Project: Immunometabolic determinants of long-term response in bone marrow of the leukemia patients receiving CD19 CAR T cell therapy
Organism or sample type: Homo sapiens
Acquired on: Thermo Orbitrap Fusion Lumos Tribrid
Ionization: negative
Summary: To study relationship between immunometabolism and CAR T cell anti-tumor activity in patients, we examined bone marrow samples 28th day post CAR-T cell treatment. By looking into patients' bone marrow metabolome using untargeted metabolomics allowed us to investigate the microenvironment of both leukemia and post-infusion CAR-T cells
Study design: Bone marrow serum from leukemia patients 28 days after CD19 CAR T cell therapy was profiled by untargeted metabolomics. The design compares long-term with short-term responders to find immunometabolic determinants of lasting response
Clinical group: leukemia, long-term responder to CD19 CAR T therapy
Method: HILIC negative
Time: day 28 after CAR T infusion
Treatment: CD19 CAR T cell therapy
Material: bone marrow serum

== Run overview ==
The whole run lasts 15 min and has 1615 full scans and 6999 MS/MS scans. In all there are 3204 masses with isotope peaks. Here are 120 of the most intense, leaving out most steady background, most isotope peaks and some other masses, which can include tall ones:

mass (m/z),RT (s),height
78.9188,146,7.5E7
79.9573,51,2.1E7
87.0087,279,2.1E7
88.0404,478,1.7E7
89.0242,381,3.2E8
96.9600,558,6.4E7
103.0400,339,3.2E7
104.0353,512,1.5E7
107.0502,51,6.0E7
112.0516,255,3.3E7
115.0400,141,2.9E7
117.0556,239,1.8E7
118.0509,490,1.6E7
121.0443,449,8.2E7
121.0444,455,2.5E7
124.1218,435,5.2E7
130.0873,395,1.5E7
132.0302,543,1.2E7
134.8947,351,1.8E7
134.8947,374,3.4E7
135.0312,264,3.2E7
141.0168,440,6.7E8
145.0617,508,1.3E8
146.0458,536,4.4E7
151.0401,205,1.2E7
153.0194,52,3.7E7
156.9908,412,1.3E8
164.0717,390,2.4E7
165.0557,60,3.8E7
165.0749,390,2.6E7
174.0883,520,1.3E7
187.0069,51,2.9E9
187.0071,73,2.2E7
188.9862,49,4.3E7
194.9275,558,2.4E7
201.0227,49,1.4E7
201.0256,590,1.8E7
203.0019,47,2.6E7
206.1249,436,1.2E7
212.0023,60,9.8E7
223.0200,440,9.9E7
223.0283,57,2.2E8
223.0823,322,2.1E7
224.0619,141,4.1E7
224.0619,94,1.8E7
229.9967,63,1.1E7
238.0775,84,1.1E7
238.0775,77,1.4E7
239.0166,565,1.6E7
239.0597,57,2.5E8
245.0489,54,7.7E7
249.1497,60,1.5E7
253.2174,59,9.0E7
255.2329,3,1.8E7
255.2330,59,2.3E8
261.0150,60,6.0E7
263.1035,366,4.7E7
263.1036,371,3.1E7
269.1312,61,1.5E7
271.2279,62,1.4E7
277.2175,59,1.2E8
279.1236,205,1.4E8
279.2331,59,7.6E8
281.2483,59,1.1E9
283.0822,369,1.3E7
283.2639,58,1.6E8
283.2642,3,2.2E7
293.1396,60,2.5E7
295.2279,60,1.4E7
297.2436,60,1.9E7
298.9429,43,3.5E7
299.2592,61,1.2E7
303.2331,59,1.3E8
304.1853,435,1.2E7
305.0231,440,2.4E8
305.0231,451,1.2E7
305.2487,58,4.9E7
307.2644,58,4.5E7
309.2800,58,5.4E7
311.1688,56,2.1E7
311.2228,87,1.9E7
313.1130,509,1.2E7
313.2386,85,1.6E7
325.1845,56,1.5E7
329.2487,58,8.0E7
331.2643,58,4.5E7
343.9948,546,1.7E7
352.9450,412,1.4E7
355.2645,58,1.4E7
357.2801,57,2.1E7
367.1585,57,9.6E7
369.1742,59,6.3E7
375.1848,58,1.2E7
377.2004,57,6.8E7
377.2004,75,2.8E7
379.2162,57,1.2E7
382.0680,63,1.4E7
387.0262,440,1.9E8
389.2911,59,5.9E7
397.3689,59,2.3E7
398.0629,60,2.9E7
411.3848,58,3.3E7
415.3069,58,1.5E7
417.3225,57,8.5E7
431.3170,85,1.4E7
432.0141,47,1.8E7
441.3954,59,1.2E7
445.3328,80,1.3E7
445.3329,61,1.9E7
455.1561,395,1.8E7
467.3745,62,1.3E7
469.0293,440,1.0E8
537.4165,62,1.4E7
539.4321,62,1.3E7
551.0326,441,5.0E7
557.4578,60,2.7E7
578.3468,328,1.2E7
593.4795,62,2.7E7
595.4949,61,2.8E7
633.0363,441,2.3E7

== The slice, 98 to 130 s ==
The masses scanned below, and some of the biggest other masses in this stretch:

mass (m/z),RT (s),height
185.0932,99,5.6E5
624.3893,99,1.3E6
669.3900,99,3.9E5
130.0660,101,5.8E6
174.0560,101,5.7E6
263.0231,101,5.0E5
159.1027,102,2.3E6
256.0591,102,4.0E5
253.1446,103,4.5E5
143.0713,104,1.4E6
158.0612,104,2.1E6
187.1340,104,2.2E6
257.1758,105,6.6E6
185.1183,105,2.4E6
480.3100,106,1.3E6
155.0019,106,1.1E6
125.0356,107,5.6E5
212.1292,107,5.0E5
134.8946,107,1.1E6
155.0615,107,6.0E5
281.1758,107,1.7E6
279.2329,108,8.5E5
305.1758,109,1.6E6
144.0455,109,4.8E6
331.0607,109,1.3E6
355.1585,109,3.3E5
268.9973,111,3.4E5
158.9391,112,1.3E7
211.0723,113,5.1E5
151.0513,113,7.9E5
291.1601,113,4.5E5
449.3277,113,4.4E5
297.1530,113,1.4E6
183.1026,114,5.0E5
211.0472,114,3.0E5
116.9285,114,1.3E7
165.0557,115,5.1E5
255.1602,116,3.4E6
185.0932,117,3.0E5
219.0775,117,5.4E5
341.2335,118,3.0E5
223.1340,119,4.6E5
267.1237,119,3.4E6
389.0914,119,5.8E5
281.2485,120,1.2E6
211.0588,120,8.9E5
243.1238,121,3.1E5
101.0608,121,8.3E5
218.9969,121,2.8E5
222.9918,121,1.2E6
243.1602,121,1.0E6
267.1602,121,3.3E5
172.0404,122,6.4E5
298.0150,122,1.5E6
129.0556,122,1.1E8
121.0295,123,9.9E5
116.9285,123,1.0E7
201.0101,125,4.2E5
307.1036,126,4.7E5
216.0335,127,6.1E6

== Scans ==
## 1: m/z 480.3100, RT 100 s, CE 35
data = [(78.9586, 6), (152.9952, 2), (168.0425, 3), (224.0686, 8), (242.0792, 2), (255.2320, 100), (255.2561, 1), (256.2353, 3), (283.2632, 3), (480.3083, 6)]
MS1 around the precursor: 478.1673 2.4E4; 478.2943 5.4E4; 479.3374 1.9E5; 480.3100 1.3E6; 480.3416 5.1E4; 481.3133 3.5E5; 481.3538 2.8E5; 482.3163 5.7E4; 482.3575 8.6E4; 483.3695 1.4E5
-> Ion formula C23H47NO7P-; adduct and structure open.
Fragment ions:
  78.9586 O3P-
  224.0686 C7H15NO5P-
  255.2320 C16H31O2-
  480.3083 precursor

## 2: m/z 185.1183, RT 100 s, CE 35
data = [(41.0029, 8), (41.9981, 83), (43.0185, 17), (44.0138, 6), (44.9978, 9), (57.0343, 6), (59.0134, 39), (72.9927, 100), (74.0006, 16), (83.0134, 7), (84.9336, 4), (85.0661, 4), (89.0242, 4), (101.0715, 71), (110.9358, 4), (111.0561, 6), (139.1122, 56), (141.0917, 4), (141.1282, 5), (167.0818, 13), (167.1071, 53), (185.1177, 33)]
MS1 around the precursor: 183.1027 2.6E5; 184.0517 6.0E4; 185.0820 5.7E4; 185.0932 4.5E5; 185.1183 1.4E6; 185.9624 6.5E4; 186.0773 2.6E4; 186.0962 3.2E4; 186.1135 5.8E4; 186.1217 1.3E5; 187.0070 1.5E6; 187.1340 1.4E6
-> Ion formula C10H17O3-; adduct and structure open.
Fragment ions:
  41.0029 C2HO-
  43.0185 C2H3O-
  44.9978 CHO2-
  57.0343 C3H5O-
  59.0134 C2H3O2-
  72.9927 C2HO3-
  83.0134 C4H3O2-
  85.0661 C5H9O-
  89.0242 C3H5O3- loss of C7H12
  139.1122 C9H15O- loss of CH2O2
  141.0917 C8H13O2- loss of C2H4O
  141.1282 C9H17O- loss of CO2
  167.1071 C10H15O2- loss of H2O
  185.1177 precursor

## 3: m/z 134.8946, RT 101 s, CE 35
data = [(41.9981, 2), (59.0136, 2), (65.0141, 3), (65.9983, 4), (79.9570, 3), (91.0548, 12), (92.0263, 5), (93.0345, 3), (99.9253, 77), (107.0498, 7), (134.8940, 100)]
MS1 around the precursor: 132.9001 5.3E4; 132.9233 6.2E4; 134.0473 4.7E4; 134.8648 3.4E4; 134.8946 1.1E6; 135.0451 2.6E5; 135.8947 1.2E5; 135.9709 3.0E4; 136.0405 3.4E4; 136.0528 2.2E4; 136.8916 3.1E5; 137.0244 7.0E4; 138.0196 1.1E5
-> Formula: undetermined. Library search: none.

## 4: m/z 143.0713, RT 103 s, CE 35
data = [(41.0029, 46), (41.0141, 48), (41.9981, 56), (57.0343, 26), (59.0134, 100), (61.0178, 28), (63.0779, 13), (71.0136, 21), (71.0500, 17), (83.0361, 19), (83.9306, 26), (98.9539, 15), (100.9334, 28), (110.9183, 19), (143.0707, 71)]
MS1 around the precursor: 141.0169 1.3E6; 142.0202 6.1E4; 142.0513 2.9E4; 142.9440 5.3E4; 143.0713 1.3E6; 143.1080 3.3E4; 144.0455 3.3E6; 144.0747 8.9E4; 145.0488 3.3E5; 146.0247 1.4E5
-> Ion formula C7H11O3-; adduct and structure open.

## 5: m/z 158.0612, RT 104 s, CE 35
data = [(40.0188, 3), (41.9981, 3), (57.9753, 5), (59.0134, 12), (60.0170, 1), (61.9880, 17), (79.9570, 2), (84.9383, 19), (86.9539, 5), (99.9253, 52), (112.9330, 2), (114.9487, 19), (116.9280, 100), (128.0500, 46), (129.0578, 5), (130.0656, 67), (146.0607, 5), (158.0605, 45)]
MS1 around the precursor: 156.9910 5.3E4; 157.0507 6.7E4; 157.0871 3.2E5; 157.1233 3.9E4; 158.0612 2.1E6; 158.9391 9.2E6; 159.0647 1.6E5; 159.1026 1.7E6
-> Ion formula C10H8NO-; adduct and structure open. Much of the strong signal is not assigned to this ion.

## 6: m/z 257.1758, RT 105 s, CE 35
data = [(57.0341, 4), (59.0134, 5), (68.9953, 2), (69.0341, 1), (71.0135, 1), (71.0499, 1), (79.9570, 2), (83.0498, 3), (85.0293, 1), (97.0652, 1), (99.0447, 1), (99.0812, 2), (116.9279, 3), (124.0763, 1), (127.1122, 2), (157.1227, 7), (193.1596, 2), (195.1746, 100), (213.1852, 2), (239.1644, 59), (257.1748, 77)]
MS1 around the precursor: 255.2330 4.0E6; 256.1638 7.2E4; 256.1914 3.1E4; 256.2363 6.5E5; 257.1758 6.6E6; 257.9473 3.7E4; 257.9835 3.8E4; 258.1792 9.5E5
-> Likely the lipid FA 14:1;O2 (C14H26O4, [M-H]-).
Fragment ions:
  57.0341 C3H5O-
  59.0134 C2H3O2-
  157.1227 C9H17O2-
  195.1746 C13H23O- loss of CH2O3
  239.1644 C14H23O3- loss of H2O
  257.1748 precursor

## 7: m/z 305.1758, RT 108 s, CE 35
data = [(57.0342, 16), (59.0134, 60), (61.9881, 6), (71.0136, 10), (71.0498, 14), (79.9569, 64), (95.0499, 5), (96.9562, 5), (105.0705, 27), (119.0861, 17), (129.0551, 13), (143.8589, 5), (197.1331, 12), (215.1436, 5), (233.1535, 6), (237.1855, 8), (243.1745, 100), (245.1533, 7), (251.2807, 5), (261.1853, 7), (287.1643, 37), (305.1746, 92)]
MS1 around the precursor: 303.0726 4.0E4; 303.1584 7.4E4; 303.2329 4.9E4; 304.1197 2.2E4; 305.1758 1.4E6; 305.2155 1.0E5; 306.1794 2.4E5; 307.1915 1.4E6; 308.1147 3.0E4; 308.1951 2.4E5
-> A weak lead: FA 18:5;O2, C18H26O4, [M-H]-.
Fragment ions:
  57.0342 C3H5O-
  59.0134 C2H3O2-
  71.0136 C3H3O2-
  71.0498 C4H7O-
  95.0499 C6H7O-
  105.0705 C8H9-
  119.0861 C9H11-
  129.0551 C6H9O3-
  197.1331 C15H17-
  215.1436 C15H19O- loss of C3H6O3
  233.1535 C15H21O2- loss of C3H4O2
  243.1745 C17H23O- loss of CH2O3
  245.1533 C16H21O2- loss of C2H4O2
  261.1853 C17H25O2- loss of CO2
  287.1643 C18H23O3- loss of H2O
  305.1746 precursor

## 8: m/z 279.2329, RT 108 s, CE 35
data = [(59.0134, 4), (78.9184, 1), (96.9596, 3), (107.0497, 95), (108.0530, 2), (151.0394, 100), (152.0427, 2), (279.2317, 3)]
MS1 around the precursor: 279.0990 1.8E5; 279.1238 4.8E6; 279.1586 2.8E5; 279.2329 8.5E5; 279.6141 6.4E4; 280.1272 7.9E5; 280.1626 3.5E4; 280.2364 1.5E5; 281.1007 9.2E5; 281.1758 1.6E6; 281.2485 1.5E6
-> Ion formula C18H31O2-; adduct and structure open. Much of the strong signal is not assigned to this ion. The spectrum may be mixed.

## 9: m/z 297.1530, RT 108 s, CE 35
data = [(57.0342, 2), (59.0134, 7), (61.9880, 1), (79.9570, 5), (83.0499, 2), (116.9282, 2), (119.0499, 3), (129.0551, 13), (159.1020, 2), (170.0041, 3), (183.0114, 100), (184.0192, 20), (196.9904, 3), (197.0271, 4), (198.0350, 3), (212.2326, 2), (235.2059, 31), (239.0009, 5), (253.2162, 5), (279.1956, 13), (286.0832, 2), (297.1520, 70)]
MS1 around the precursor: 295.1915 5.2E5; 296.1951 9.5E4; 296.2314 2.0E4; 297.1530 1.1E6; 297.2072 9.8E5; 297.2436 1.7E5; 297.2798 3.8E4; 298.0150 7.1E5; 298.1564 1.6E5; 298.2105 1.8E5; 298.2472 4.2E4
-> Likely formula C16H26O3S ([M-H]-, ion C16H25O3S-).
Possible structures for C16H26O3S [M-H]- (probability):
  0.11 4-decan-3-ylbenzenesulfonic acid, CCCCCCCC(CC)c1ccc(S(=O)(=O)O)cc1
  0.07 4-decan-2-ylbenzenesulfonic acid, CCCCCCCCC(C)c1ccc(S(=O)(=O)O)cc1
  0.05 4-decylbenzenesulfonic acid, CCCCCCCCCCc1ccc(S(=O)(=O)O)cc1
  0.04 4-decan-5-ylbenzenesulfonic acid, CCCCCC(CCCC)c1ccc(S(=O)(=O)O)cc1
  0.04 C10-LAS, CCCCCCC(CCC)c1ccc(S(=O)(=O)O)cc1
  0.69 not listed
Fragment ions:
  59.0134 C2H3O2-
  129.0551 C6H9O3-
  183.0114 C8H7O3S-
  184.0192 C8H8O3S-•
  197.0271 C9H9O3S-
  297.1520 precursor

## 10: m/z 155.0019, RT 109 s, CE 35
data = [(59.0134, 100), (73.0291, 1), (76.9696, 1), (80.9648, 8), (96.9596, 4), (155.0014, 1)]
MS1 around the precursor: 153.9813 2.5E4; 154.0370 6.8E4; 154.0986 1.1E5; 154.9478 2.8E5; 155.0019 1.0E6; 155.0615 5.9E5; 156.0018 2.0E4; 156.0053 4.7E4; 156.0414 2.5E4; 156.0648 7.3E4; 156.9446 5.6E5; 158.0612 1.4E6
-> Ion formula C3H7O5S-; adduct and structure open. This scan alone may not settle the call.
Fragment ions:
  59.0134 C2H3O2- loss of CH4O3S
  80.9648 HO3S- loss of C3H6O2
  96.9596 HO4S- loss of C3H6O
  155.0014 precursor

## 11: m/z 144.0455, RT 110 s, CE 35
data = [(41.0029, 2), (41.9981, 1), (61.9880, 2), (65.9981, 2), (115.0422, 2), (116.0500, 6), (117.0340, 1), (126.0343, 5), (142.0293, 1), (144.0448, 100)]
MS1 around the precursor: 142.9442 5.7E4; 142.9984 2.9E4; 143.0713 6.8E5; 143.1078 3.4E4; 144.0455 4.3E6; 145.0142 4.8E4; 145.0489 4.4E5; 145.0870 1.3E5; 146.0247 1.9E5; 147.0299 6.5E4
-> [M-H]-, C9H7NO, O=Cc1c[nH]c2ccccc12, Indole-3-carboxaldehyde [level 2].
Fragment ions:
  41.0029 C2HO-
  65.9981 C3NO- loss of C6H6
  115.0422 C8H5N-•
  116.0500 C8H6N- loss of CO
  117.0340 C8H5O- loss of HCN
  144.0448 precursor

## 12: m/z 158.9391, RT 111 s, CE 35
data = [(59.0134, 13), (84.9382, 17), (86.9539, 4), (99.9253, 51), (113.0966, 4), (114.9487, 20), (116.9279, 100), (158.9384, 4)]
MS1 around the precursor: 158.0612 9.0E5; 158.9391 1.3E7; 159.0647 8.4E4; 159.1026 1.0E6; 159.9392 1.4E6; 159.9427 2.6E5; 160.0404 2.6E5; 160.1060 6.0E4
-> Likely inorganic or metal-containing ion.

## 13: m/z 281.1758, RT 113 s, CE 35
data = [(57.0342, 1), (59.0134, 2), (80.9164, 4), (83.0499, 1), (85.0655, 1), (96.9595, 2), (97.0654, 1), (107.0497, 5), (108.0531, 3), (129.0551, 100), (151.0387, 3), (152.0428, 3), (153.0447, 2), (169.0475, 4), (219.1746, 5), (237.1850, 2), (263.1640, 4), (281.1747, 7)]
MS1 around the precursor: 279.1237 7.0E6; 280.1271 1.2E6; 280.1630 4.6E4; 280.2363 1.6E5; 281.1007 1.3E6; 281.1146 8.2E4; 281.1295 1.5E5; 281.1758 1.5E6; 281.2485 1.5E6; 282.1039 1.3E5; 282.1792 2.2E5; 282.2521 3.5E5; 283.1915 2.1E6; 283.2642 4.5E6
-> Likely formula C16H26O4 ([M-H]-, ion C16H25O4-). The spectrum may be mixed.
Fragment ions:
  107.0497 C7H7O-
  129.0551 C6H9O3-
  219.1746 C15H23O- loss of CH2O3
  263.1640 C16H23O3- loss of H2O
  281.1747 precursor

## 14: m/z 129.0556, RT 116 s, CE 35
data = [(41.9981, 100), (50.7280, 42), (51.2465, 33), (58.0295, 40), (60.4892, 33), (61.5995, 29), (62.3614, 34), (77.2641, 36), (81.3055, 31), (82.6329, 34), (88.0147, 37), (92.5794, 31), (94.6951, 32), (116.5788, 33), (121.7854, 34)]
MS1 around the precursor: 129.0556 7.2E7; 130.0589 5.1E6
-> Ion formula probably C6H9O3-. May be an in-source fragment. Much of the strong signal is not assigned to this ion.

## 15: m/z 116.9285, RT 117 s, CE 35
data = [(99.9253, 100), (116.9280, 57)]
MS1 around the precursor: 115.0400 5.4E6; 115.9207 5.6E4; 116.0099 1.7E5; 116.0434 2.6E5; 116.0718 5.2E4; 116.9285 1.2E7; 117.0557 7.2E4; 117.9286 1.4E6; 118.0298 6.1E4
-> Likely inorganic or metal-containing ion. This scan alone may not settle the call.

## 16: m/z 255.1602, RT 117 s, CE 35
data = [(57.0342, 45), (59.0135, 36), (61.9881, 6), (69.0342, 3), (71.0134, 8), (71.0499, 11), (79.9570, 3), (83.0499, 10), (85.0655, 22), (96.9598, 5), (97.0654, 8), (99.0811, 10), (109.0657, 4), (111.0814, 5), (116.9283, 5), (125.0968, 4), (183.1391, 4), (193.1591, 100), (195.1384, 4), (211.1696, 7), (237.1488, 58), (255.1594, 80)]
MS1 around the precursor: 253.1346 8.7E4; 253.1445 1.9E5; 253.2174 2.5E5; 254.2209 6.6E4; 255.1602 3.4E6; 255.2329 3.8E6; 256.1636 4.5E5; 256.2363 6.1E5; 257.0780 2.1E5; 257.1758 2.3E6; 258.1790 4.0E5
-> A weak lead: FA 14:2;O2, C14H24O4, [M-H]-. The spectrum may be mixed.
Fragment ions:
  57.0342 C3H5O-
  59.0135 C2H3O2-
  71.0134 C3H3O2-
  71.0499 C4H7O-
  83.0499 C5H7O-
  85.0655 C5H9O-
  97.0654 C6H9O-
  99.0811 C6H11O-
  109.0657 C7H9O-
  111.0814 C7H11O-
  193.1591 C13H21O- loss of CH2O3
  195.1384 C12H19O2- loss of C2H4O2
  211.1696 C13H23O2- loss of CO2
  237.1488 C14H21O3- loss of H2O
  255.1594 precursor

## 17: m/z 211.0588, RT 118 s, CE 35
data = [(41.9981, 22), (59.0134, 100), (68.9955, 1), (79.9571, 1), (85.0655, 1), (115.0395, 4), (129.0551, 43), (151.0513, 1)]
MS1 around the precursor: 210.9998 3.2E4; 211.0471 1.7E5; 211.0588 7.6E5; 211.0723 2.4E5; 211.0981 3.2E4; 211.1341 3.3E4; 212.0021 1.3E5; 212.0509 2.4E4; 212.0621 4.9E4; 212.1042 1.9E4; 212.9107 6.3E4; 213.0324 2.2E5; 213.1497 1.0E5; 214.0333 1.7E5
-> Fragments with one fitting formula: 129.0551 C6H9O3-, 59.0134 C2H3O2-. Formula: undetermined. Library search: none.

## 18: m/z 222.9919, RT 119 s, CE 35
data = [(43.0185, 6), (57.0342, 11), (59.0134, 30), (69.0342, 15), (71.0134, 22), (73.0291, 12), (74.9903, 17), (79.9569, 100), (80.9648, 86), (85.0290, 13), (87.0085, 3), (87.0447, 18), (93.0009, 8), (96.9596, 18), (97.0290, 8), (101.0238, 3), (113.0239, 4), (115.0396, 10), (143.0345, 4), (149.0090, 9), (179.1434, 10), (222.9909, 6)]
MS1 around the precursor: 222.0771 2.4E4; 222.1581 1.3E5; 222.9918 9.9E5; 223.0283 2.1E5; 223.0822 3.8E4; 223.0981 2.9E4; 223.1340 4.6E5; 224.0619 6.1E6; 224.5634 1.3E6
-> Likely formula C6H8O7S ([M-H]-, ion C6H7O7S-).
Fragment ions:
  43.0185 C2H3O-
  57.0342 C3H5O-
  59.0134 C2H3O2-
  69.0342 C4H5O-
  71.0134 C3H3O2-
  73.0291 C3H5O2-
  74.9903 C2H3OS-
  80.9648 HO3S-
  85.0290 C4H5O2-
  87.0447 C4H7O2-
  93.0009 C2H5O2S-
  96.9596 HO4S-
  97.0290 C5H5O2-
  113.0239 C5H5O3-
  115.0396 C5H7O3-
  149.0090 C4H5O6- loss of C2H2OS
  222.9909 precursor

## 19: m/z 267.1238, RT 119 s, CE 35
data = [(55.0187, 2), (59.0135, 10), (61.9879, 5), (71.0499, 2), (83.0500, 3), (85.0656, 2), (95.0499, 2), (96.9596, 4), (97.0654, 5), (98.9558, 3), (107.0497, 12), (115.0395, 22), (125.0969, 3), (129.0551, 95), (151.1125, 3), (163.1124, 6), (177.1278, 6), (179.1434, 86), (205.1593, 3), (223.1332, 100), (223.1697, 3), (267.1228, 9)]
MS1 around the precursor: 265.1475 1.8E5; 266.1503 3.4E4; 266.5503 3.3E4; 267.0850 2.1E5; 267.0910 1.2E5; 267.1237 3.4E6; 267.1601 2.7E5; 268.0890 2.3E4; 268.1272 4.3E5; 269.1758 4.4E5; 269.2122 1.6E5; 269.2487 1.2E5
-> Likely formula C14H20O5 ([M-H]-, ion C14H19O5-).
Possible structures for C14H20O5 [M-H]- (probability):
  0.43 CCCCCc1oc(CCC(=O)O)c(C(=O)O)c1C
  0.04 2-(2-carboxyethyl)-4,5-dipropylfuran-3-carboxylic acid, CCCc1oc(CCC(=O)O)c(C(=O)O)c1CCC
  0.53 not listed
Fragment ions:
  59.0135 C2H3O2-
  97.0654 C6H9O-
  107.0497 C7H7O-
  115.0395 C5H7O3-
  129.0551 C6H9O3-
  163.1124 C11H15O-
  177.1278 C12H17O- loss of C2H2O4
  179.1434 C12H19O- loss of C2O4
  223.1332 C13H19O3- loss of CO2
  267.1228 precursor

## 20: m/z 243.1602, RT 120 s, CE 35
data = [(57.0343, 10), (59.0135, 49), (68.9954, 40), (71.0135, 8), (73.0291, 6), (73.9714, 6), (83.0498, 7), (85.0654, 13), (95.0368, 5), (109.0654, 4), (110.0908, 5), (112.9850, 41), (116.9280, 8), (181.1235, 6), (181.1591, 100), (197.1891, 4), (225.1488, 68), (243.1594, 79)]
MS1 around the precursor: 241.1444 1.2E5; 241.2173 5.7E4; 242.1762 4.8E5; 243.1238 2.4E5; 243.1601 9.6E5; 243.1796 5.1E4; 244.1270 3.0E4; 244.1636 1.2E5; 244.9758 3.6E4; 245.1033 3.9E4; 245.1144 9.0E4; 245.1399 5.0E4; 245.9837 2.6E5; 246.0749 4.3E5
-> Likely formula C13H24O4 ([M-H]-, ion C13H23O4-).
Possible structures for C13H24O4 [M-H]- (probability):
  0.43 Brassylic acid, O=C(O)CCCCCCCCCCCC(=O)O
  0.57 not listed
Fragment ions:
  57.0343 C3H5O-
  59.0135 C2H3O2-
  71.0135 C3H3O2-
  73.0291 C3H5O2-
  83.0498 C5H7O-
  85.0654 C5H9O-
  109.0654 C7H9O-
  181.1235 C11H17O2- loss of C2H6O2
  181.1591 C12H21O- loss of CH2O3
  225.1488 C13H21O3- loss of H2O
  243.1594 precursor

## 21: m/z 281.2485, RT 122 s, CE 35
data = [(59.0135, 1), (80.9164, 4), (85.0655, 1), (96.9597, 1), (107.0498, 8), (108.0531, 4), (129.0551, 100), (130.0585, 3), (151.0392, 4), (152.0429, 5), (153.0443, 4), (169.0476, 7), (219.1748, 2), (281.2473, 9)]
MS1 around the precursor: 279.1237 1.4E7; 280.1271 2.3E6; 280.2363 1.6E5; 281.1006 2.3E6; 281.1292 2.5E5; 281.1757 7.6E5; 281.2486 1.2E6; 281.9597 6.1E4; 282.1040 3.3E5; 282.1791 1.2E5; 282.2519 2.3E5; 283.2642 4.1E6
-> Ion formula C18H33O2-; adduct and structure open. This scan alone may not settle the call. Much of the strong signal is not assigned to this ion. The spectrum may be mixed.

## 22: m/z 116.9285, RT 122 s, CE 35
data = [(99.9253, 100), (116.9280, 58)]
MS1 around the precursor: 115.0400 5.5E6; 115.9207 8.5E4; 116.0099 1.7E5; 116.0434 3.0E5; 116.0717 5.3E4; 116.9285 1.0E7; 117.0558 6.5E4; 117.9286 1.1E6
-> Likely inorganic or metal-containing ion. This scan alone may not settle the call.

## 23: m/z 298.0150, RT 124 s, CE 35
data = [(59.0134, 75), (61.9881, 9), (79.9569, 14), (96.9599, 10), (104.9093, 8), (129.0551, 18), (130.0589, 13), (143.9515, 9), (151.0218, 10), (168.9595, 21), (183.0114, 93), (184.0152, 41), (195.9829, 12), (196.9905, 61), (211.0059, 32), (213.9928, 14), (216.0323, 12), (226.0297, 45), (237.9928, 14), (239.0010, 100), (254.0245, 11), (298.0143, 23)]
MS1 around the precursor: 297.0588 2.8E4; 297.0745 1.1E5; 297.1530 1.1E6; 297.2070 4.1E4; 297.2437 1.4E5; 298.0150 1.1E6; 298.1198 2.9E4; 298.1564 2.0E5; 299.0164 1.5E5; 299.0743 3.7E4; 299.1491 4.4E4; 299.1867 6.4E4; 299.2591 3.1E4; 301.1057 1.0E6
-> Mass differences fit CO2 to 254.0245, C2H4O2 to 237.9928. Fragments with one fitting formula: 59.0134 C2H3O2-. Formula: undetermined. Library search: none.

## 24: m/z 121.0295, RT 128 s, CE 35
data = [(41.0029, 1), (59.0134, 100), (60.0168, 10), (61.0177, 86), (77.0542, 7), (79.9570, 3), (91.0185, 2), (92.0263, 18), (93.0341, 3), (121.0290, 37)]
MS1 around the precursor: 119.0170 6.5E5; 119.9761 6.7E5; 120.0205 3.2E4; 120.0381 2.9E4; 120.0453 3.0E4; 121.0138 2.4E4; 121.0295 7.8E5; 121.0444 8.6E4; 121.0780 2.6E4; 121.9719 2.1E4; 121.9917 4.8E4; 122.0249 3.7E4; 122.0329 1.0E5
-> Likely formula C7H6O2 ([M-H]-, ion C7H5O2-).

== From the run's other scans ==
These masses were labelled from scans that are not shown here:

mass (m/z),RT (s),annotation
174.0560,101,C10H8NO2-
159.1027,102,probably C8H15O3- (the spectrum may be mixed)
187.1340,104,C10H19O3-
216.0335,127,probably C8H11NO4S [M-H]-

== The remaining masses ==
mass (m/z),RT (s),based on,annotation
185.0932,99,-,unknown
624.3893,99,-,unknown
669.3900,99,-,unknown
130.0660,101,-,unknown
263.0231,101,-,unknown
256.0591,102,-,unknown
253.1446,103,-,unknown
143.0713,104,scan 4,probably C7H11O3-
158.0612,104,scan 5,probably C10H8NO- (the spectrum may be mixed)
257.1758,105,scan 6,"likely FA 14:1;O2, C14H26O4 [M-H]-"
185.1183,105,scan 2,C10H17O3-
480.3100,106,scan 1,C23H47NO7P-
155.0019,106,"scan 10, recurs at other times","probably C3H7O5S- (perhaps background, or a peak's tail)"
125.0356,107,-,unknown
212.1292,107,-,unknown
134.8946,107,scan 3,unknown
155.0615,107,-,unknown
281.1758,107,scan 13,probably C16H26O4 [M-H]- (the spectrum may be mixed)
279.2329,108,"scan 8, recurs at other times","probably C18H31O2- (the spectrum may be mixed) (perhaps background, or a peak's tail)"
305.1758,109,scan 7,"tentatively FA 18:5;O2, C18H26O4 [M-H]-"
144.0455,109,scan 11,"putatively Indole-3-carboxaldehyde, C9H7NO [M-H]-"
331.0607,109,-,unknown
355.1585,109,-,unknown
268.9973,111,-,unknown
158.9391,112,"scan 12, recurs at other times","probably an inorganic or metal-containing ion (perhaps background, or a peak's tail)"
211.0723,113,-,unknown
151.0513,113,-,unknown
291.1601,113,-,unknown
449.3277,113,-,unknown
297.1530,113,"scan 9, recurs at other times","probably C16H26O3S [M-H]- (perhaps background, or a peak's tail)"
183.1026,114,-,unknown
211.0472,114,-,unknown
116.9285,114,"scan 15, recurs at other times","probably an inorganic or metal-containing ion (perhaps background, or a peak's tail)"
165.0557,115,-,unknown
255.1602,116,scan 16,"tentatively FA 14:2;O2, C14H24O4 [M-H]- (the spectrum may be mixed)"
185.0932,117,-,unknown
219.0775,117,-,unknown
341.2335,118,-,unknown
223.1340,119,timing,probably an in-source fragment of the molecule that gives 267.1237 (C14H20O5)
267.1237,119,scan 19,probably C14H20O5 [M-H]-
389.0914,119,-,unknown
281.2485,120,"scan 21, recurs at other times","probably C18H33O2- (the spectrum may be mixed) (perhaps background, or a peak's tail)"
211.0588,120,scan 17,unknown
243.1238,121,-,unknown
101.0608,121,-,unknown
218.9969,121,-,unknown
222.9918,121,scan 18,probably C6H8O7S [M-H]-
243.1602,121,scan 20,probably C13H24O4 [M-H]-
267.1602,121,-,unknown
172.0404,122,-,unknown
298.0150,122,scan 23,unknown
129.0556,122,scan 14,tentatively C6H9O3- (the spectrum may be mixed)
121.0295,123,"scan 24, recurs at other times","probably C7H6O2 [M-H]- (perhaps background, or a peak's tail)"
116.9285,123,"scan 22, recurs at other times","probably an inorganic or metal-containing ion (perhaps background, or a peak's tail)"
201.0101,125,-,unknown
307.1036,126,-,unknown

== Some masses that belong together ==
- At 119 s, 2 masses probably come from one molecule, C14H20O5: 267.1237 [M-H]- and 223.1340 fragment.